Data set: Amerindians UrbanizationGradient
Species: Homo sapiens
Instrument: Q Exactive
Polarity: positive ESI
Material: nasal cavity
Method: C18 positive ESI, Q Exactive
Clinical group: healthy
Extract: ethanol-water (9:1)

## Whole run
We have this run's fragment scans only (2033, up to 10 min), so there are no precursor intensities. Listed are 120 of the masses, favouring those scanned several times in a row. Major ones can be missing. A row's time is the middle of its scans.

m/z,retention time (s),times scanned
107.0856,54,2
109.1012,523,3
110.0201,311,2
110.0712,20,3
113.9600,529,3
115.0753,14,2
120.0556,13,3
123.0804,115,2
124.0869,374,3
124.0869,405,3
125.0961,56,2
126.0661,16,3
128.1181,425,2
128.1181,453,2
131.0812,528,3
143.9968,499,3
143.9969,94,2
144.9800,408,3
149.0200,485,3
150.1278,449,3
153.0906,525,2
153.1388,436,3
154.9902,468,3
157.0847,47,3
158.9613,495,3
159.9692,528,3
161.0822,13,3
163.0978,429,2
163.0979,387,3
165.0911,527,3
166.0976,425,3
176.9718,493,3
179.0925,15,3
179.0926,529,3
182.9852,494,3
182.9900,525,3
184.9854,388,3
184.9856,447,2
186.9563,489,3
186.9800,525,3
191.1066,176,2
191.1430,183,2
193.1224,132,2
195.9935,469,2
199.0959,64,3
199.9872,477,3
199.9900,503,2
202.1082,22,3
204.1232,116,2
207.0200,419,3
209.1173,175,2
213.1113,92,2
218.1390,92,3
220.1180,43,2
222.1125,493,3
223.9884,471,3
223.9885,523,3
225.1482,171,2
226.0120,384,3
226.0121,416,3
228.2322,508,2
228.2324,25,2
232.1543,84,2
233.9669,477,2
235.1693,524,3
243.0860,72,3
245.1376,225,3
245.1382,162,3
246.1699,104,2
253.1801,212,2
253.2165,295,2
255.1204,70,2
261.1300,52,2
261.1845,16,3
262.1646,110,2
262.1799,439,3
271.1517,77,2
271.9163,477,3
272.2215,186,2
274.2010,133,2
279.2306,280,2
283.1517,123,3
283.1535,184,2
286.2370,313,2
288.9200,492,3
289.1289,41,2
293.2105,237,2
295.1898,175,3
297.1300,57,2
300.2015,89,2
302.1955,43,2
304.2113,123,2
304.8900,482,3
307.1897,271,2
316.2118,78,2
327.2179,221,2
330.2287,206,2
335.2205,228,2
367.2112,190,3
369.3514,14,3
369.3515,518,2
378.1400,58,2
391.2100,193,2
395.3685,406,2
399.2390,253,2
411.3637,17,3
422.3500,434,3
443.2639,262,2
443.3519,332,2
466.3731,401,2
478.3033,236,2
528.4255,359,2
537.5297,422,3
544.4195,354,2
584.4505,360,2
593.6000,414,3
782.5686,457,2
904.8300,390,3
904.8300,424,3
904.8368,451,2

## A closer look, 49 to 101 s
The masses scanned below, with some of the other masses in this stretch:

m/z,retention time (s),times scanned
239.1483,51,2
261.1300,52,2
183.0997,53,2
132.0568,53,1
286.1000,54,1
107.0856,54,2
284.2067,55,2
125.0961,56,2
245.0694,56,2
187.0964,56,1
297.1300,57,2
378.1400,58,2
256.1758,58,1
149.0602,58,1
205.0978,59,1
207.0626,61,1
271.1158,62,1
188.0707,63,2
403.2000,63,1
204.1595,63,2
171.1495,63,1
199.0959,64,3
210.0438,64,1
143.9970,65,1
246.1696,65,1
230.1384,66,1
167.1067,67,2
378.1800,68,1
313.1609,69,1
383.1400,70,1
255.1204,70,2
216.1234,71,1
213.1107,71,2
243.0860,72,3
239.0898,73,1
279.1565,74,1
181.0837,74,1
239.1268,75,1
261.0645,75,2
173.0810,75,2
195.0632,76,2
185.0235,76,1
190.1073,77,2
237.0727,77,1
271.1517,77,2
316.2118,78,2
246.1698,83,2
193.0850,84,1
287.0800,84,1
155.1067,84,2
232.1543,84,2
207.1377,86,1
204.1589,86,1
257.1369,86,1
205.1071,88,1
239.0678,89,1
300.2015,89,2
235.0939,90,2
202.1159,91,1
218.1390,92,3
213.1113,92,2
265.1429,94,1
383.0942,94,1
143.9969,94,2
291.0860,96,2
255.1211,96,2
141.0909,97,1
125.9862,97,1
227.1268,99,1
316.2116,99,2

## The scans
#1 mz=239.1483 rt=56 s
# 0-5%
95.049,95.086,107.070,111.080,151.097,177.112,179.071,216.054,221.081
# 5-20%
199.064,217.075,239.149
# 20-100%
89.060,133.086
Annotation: Likely pentaethylene glycol, OCCOCCOCCOCCOCCO (C10H22O6, [M+H]+). Class: Organooxygen compounds.
Assigned peaks: 89.060 = C4H9O2+ (piece *CCOCCO); 177.112 = C8H17O4+ (piece *CCOCCOCCOCCO); 239.149 = precursor
Chance of each structure for C10H22O6 [M+H]+: 0.88 pentaethylene glycol, OCCOCCOCCOCCOCCO; 0.12 not listed

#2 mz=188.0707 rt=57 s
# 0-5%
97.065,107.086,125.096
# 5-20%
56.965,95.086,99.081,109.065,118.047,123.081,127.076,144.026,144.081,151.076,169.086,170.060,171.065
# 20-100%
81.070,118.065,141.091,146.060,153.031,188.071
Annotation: Composition C11H10NO2+; not identified further.

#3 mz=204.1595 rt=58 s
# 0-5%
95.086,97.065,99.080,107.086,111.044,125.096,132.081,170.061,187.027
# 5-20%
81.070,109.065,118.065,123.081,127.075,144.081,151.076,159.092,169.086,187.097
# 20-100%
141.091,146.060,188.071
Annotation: Ion formula probably C10H22NO3+. This scan alone may not settle the call. Much of the strong signal is not assigned to this ion.

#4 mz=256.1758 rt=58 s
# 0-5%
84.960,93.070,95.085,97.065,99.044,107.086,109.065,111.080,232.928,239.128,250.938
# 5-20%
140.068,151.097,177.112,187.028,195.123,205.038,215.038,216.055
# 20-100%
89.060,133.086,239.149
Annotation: Likely pentaethylene glycol, OCCOCCOCCOCCOCCO (C10H22O6, [M+NH4]+). Class: Organooxygen compounds.
Assigned peaks: 89.060 = C4H9O2+ (piece *CCOCCO); 151.097 = C6H15O4+ (piece *OCCOCCOCCO); 177.112 = C8H17O4+ (piece *CCOCCOCCOCCO); 195.123 = C8H19O5+ (piece *OCCOCCOCCOCCO); 239.149 = C10H23O6+ (loss of NH3)
Chance of each structure for C10H22O6 [M+NH4]+: 0.79 pentaethylene glycol, OCCOCCOCCOCCOCCO; 0.21 not listed

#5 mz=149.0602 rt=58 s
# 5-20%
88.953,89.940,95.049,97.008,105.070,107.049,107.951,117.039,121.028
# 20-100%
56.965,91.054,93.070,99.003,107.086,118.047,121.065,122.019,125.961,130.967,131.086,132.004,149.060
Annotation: Ion formula probably C9H9O2+. This scan alone may not settle the call. Much of the strong signal is not assigned to this ion.

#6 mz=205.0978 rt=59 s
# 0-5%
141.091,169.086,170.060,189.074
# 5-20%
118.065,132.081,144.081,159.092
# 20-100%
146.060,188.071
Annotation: C11H12N2O2, seen as [M+H]+. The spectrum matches Tryptophan, c1cccc2c(CC(N)C(=O)O)c[nH]c12 (MSI level 2). The isomer O=C(O)CNCc1c[nH]c2ccccc12 fits about as well.
Assigned peaks: 118.065 = C8H8N+ (loss of C3H5NO2); 132.081 = C9H10N+ (loss of C2H3NO2); 144.081 = C10H10N+ (loss of CH3NO2); 146.060 = C9H8NO+ (loss of C2H5NO); 159.092 = C10H11N2+ (loss of CH2O2); 170.060 = C11H8NO+ (loss of H2O + NH3); 188.071 = C11H10NO2+ (loss of NH3)

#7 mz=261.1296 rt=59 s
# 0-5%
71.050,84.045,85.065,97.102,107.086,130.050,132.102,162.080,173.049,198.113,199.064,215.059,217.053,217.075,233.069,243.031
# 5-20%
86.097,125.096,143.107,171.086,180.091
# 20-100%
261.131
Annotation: Elutes with scan 1, and together they fit one molecule, C10H22O6, as [M+H]+ there and [M+Na]+ here. Without that clue: Fragments with one fitting formula: 107.086 C8H11+, 97.102 C7H13+, 85.065 C5H9O+, 71.050 C4H7O+. No formula scored well. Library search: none.

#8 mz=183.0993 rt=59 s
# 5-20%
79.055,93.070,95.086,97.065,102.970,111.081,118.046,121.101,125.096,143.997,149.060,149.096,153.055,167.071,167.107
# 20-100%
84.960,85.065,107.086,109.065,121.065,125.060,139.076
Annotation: Ion formula probably C6H11N6O+. This scan alone may not settle the call. Much of the strong signal is not assigned to this ion.

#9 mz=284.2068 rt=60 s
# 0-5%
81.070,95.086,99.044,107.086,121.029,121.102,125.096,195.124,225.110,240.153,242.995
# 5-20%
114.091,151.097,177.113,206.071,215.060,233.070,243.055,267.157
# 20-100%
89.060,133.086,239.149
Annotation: C12H30NO6+; most likely C12H26O6 as [M+NH4]+. No structure assigned. Class: Organooxygen compounds.
Assigned peaks: 89.060 = C4H9O2+; 99.044 = C5H7O2+; 151.097 = C6H15O4+ (loss of C6H15NO2); 239.149 = C10H23O6+ (loss of C2H7N)
Chance of each structure for C12H26O6 [M+NH4]+: 0.30 3,6,9,12,15-Pentaoxaheptadecan-1-ol, CCOCCOCCOCCOCCOCCO; 0.70 not listed

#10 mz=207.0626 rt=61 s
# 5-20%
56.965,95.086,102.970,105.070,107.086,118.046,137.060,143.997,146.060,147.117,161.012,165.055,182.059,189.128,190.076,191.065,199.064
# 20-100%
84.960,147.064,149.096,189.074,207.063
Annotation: Composition C9H12NaO4+; not identified further. This ion alone may not settle the call.

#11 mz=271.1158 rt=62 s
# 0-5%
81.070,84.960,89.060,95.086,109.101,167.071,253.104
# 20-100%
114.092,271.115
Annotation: Ion formula probably C11H20NaO6+.

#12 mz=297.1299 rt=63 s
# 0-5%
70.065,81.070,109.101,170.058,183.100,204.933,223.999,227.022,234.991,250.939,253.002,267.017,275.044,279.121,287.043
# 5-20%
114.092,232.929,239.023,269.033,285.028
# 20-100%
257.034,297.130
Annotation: Likely inorganic or metal-containing ion. This scan alone may not settle the call.

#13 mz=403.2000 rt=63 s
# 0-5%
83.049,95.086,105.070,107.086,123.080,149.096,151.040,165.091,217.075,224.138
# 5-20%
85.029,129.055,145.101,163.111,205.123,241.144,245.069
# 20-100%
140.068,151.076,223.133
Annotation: Fragments with one fitting formula: 145.101 C11H13+, 129.055 C6H9O3+, 85.029 C4H5O2+. No formula scored well. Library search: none.

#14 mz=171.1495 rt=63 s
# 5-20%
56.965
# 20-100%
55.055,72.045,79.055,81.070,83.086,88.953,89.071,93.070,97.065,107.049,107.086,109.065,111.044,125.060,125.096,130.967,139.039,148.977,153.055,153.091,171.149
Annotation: Ion formula probably C9H19N2O+. This scan alone may not settle the call.

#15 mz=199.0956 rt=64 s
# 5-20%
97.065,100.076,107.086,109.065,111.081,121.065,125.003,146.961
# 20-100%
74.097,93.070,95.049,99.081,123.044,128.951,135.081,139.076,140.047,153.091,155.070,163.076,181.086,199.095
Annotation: C10H15O4+; most likely C10H14O4 as [M+H]+. No structure assigned. This scan alone may not settle the call.
Assigned peaks: 93.070 = C7H9+ (loss of C3H6O4); 95.049 = C6H7O+ (loss of C4H8O3); 97.065 = C6H9O+ (loss of C4H6O3); 99.081 = C6H11O+ (loss of C4H4O3); 107.086 = C8H11+ (loss of C2H4O4); 109.065 = C7H9O+ (loss of C3H6O3); 111.081 = C7H11O+ (loss of C3H4O3); 121.065 = C8H9O+ (loss of C2H6O3); 123.044 = C7H7O2+ (loss of C3H8O2); 135.081 = C9H11O+ (loss of CH2O2 + H2O); 139.076 = C8H11O2+ (loss of C2H4O2); 140.047 = C7H8O3+•; 153.091 = C9H13O2+ (loss of CH2O2); 155.070 = C8H11O3+ (loss of C2H4O); 163.076 = C10H11O2+ (loss of 2 H2O); 181.086 = C10H13O3+ (loss of H2O); 199.095 = precursor
Chance of each structure for C10H14O4 [M+H]+: 0.16 1-(2-methyl-5-oxooxolan-2-yl)pentane-1,4-dione, CC(=O)CCC(=O)C1(C)CCC(=O)O1; 0.04 CC1C2OC3(C)CC(=O)C1CC3(O)O2; 0.03 decane-2,3,8,9-tetrone, CC(=O)C(=O)CCCCC(=O)C(C)=O; 0.03 2-(3-carboxy-2-hydroxypropyl)-3-methyl-2-cyclopentenone, CC1=C(CC(O)CC(=O)O)C(=O)CC1; 0.74 not listed

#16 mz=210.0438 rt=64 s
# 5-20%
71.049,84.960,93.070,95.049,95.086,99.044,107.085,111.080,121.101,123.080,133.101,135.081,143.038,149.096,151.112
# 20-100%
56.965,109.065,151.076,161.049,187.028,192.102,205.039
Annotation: Reads as calcium adduct ion (CaC8H12NO3+).

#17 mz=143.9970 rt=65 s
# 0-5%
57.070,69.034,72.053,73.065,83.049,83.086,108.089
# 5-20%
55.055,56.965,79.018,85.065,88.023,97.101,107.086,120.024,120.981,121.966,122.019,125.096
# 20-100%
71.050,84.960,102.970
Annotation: Reads as calcium adduct ion (CaC3H6NO3+).

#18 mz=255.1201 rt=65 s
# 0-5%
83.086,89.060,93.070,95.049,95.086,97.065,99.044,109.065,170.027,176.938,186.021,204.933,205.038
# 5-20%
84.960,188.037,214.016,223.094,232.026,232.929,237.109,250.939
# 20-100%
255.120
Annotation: Losses from the precursor: H2O to 237.109, CH4O to 223.094. Fragments with one fitting formula: 99.044 C5H7O2+, 97.065 C6H9O+, 95.086 C7H11+, 93.070 C7H9+, 89.060 C4H9O2+, 83.086 C6H11+. Possible markers: 89.060 (polyethylene glycol unit). No formula scored well. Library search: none.

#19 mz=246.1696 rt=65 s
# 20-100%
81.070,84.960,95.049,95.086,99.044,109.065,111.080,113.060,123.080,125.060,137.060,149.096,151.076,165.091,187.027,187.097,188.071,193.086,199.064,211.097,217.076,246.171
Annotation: C12H24NO4+; most likely C12H24NO4 as [M]+. No structure assigned.
Assigned peaks: 81.070 = C6H9+ (loss of C6H15NO4); 95.049 = C6H7O+; 95.086 = C7H11+ (loss of C5H13NO4); 99.044 = C5H7O2+ (loss of C7H17NO2); 109.065 = C7H9O+; 111.080 = C7H11O+ (loss of C5H13NO3); 113.060 = C6H9O2+ (loss of C6H15NO2); 125.060 = C7H9O2+; 149.096 = C10H13O+; 151.076 = C9H11O2+; 165.091 = C10H13O2+; 187.097 = C9H15O4+ (loss of C3H9N); 246.171 = precursor
Chance of each structure for C12H24NO4 [M]+: 0.12 2-(6-carboxyhexanoyloxy)ethyl-trimethylazanium, C[N+](C)(C)CCOC(=O)CCCCCC(=O)O (in silico); 0.88 not listed

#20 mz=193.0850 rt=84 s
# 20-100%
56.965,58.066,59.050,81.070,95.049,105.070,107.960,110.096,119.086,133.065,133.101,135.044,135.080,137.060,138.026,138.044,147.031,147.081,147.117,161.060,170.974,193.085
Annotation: Composition C11H13O3+; not identified further. This scan alone may not settle the call.
Assigned peaks: 59.050 = C3H7O+ (loss of C8H6O2); 81.070 = C6H9+ (loss of C5H4O3); 95.049 = C6H7O+ (loss of C5H6O2); 105.070 = C8H9+ (loss of C3H4O3); 119.086 = C9H11+ (loss of C2H2O3); 133.065 = C9H9O+ (loss of C2H4O2); 135.044 = C8H7O2+ (loss of C3H6O); 135.080 = C9H11O+ (loss of C2H2O2); 137.060 = C8H9O2+ (loss of C3H4O); 147.081 = C10H11O+ (loss of CH2O2); 161.060 = C10H9O2+ (loss of CH4O); 193.085 = precursor

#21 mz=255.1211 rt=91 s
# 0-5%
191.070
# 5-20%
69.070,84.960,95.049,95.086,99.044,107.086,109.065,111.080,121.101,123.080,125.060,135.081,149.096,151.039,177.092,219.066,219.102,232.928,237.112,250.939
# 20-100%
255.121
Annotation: C11H20NaO5+; most likely C11H20O5 as [M+Na]+. No structure assigned. This scan alone may not settle the call.
Assigned peaks: 69.070 = C5H9+ (loss of C6H11NaO5); 95.049 = C6H7O+; 95.086 = C7H11+ (loss of C4H9NaO5); 99.044 = C5H7O2+ (loss of C6H13NaO3); 107.086 = C8H11+; 109.065 = C7H9O+; 111.080 = C7H11O+ (loss of C4H9NaO4); 125.060 = C7H9O2+; 135.081 = C9H11O+; 149.096 = C10H13O+; 177.092 = C11H13O2+; 255.121 = precursor

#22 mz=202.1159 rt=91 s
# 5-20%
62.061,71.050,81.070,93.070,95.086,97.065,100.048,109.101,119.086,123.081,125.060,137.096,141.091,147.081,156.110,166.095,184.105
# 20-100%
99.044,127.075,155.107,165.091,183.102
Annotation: C10H17O4+; most likely C10H16O4 as [M+H]+. No structure assigned. What was isolated is the M+1 isotope of that ion.

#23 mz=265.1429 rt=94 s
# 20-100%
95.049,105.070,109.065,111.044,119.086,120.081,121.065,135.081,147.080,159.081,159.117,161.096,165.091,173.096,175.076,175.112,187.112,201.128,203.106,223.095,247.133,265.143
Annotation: Losses from the precursor: H2O to 247.133, CH2O2 + H2O to 201.128, C6H10O4 to 119.086. Fragments with one fitting formula: 159.117 C12H15+, 135.081 C9H11O+, 121.065 C8H9O+, 120.081 C8H10N+, 119.086 C9H11+, 111.044 C6H7O2+, 109.065 C7H9O+, 105.070 C8H9+, 95.049 C6H7O+. Possible markers: 120.081 (phenylalanine immonium). No formula scored well. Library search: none.

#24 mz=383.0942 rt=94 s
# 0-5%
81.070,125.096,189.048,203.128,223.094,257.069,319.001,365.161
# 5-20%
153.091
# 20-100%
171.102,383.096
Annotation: Ion formula probably C15H20NaO10+. This ion alone may not settle the call.
Assigned peaks: 81.070 = C6H9+; 153.091 = C9H13O2+; 171.102 = C9H15O3+; 223.094 = C10H16NaO4+ (loss of C5H4O6); 383.096 = precursor

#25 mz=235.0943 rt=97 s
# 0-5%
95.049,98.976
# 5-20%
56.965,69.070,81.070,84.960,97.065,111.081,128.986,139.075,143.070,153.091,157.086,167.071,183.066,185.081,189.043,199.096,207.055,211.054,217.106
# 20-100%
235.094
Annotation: Fragments with one fitting formula: 157.086 C8H13O3+, 143.070 C7H11O3+, 111.081 C7H11O+, 97.065 C6H9O+, 95.049 C6H7O+, 81.070 C6H9+, 69.070 C5H9+. No formula scored well. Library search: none.

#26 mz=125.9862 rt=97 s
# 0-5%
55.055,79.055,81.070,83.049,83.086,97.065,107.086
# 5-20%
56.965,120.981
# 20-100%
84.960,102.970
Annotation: Reads as calcium adduct ion (CaC3H4NO2+).

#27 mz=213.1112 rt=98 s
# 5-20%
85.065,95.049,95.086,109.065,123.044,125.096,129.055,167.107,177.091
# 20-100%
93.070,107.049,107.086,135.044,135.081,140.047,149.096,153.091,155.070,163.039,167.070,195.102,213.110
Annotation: Losses from the precursor: H2O to 195.102, C2H6O to 167.070, C2H4O2 to 153.091, CH2O2 + H2O to 149.096. Fragments with one fitting formula: 155.070 C8H11O3+, 149.096 C10H13O+, 135.081 C9H11O+, 129.055 C6H9O3+, 123.044 C7H7O2+, 109.065 C7H9O+, 107.086 C8H11+, 107.049 C7H7O+, 95.086 C7H11+, 95.049 C6H7O+, 93.070 C7H9+, 85.065 C5H9O+. No formula scored well. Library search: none.

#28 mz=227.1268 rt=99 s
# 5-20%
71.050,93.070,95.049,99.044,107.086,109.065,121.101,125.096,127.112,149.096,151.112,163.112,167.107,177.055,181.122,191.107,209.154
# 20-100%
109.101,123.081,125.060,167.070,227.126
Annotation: Losses from the precursor: 2 H2O to 191.107, CH2O2 to 181.122, C2H4O2 to 167.107, CH2O2 + H2O to 163.112. Tentative formulas, best first: C12H19O4+ 0.84. Assuming C12H19O4+: fragments: 191.107 C12H15O2+, 181.122 C11H17O2+, 167.107 C10H15O2+, 167.070 C9H11O3+, 163.112 C11H15O+, 151.112 C10H15O+, 149.096 C10H13O+, 127.112 C8H15O+, 125.060 C7H9O2+, 109.101 C8H13+, 109.065 C7H9O+, 107.086 C8H11+, 99.044 C5H7O2+, 95.049 C6H7O+, 93.070 C7H9+, 71.050 C4H7O+. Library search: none.

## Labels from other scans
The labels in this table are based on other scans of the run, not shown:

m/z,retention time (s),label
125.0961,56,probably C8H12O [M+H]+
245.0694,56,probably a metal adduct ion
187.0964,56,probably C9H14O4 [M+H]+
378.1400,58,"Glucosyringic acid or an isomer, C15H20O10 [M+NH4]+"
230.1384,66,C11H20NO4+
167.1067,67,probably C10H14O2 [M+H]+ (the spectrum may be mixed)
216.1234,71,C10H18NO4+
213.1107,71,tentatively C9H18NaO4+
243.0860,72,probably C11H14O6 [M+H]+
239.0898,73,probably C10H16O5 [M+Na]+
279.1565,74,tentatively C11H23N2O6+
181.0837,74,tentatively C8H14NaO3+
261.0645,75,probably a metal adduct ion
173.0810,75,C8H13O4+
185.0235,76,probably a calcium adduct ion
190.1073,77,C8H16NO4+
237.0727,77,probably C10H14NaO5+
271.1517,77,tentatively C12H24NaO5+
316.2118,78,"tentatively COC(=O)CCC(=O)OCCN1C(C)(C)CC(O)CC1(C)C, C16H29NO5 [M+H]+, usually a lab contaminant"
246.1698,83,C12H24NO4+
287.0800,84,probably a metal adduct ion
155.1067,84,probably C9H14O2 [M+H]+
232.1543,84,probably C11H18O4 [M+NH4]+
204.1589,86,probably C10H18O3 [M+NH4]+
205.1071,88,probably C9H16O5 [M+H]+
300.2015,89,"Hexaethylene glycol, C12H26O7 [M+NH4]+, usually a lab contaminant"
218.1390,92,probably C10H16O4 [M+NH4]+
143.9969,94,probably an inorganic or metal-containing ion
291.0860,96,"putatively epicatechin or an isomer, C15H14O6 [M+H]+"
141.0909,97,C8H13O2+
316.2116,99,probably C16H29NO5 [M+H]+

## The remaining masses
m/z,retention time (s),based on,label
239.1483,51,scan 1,"likely pentaethylene glycol, C10H22O6 [M+H]+, usually a lab contaminant"
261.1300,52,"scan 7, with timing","probably [M+Na]+ of the molecule that gives 239.1483 (likely pentaethylene glycol), usually a lab contaminant"
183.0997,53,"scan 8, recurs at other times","tentatively C6H11N6O+ (the spectrum may be mixed) (perhaps background, or a peak's tail)"
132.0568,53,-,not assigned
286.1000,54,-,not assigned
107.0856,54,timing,probably [M+H-H2O]+ of the molecule that gives 125.0961 (C8H12O)
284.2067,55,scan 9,probably C12H26O6 [M+NH4]+
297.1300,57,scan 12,probably an inorganic or metal-containing ion
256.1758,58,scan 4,"likely pentaethylene glycol, C10H22O6 [M+NH4]+, usually a lab contaminant"
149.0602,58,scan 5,tentatively C9H9O2+ (the spectrum may be mixed)
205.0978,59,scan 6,"putatively Tryptophan or an isomer, C11H12N2O2 [M+H]+"
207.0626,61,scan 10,probably C9H12NaO4+
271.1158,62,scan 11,tentatively C11H20NaO6+
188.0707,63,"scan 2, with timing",probably [M+H-NH3]+ of the molecule that gives 205.0978 (putatively Tryptophan or an isomer)
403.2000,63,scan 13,not assigned
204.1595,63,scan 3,tentatively C10H22NO3+ (the spectrum may be mixed)
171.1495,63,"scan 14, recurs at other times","tentatively C9H19N2O+ (perhaps background, or a peak's tail)"
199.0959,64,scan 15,probably C10H14O4 [M+H]+
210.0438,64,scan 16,probably a calcium adduct ion
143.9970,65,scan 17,probably a calcium adduct ion
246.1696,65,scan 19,probably C12H24NO4 [M]+
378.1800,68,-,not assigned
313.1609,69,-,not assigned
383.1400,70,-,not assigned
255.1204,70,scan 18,not assigned
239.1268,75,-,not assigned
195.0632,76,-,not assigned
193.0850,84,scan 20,probably C11H13O3+
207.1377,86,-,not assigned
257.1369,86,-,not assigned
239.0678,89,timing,probably [M+K]+ of the molecule that gives 218.1390 (C10H16O4)
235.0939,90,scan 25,not assigned
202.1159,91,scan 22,perhaps an isotope peak of C10H17O4+
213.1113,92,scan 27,not assigned
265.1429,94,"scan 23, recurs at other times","not assigned (perhaps background, or a peak's tail)"
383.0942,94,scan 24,tentatively C15H20NaO10+
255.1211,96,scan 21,probably C11H20O5 [M+Na]+
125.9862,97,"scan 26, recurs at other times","probably a calcium adduct ion (perhaps background, or a peak's tail)"
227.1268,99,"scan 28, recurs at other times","not assigned (perhaps background, or a peak's tail)"

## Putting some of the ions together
- At 51 s, 2 masses probably come from one molecule, likely pentaethylene glycol (C10H22O6), usually a lab contaminant: 239.1483 [M+H]+ and 261.1300 [M+Na]+.
- At 56 s, 2 masses probably come from one molecule, C8H12O: 125.0961 [M+H]+ and 107.0856 [M+H-H2O]+.
- At 59 s, 2 masses probably come from one molecule, putatively Tryptophan or an isomer (C11H12N2O2): 205.0978 [M+H]+ and 188.0707 [M+H-NH3]+.
- At 92 s, 2 masses probably come from one molecule, C10H16O4: 218.1390 [M+NH4]+ and 239.0678 [M+K]+.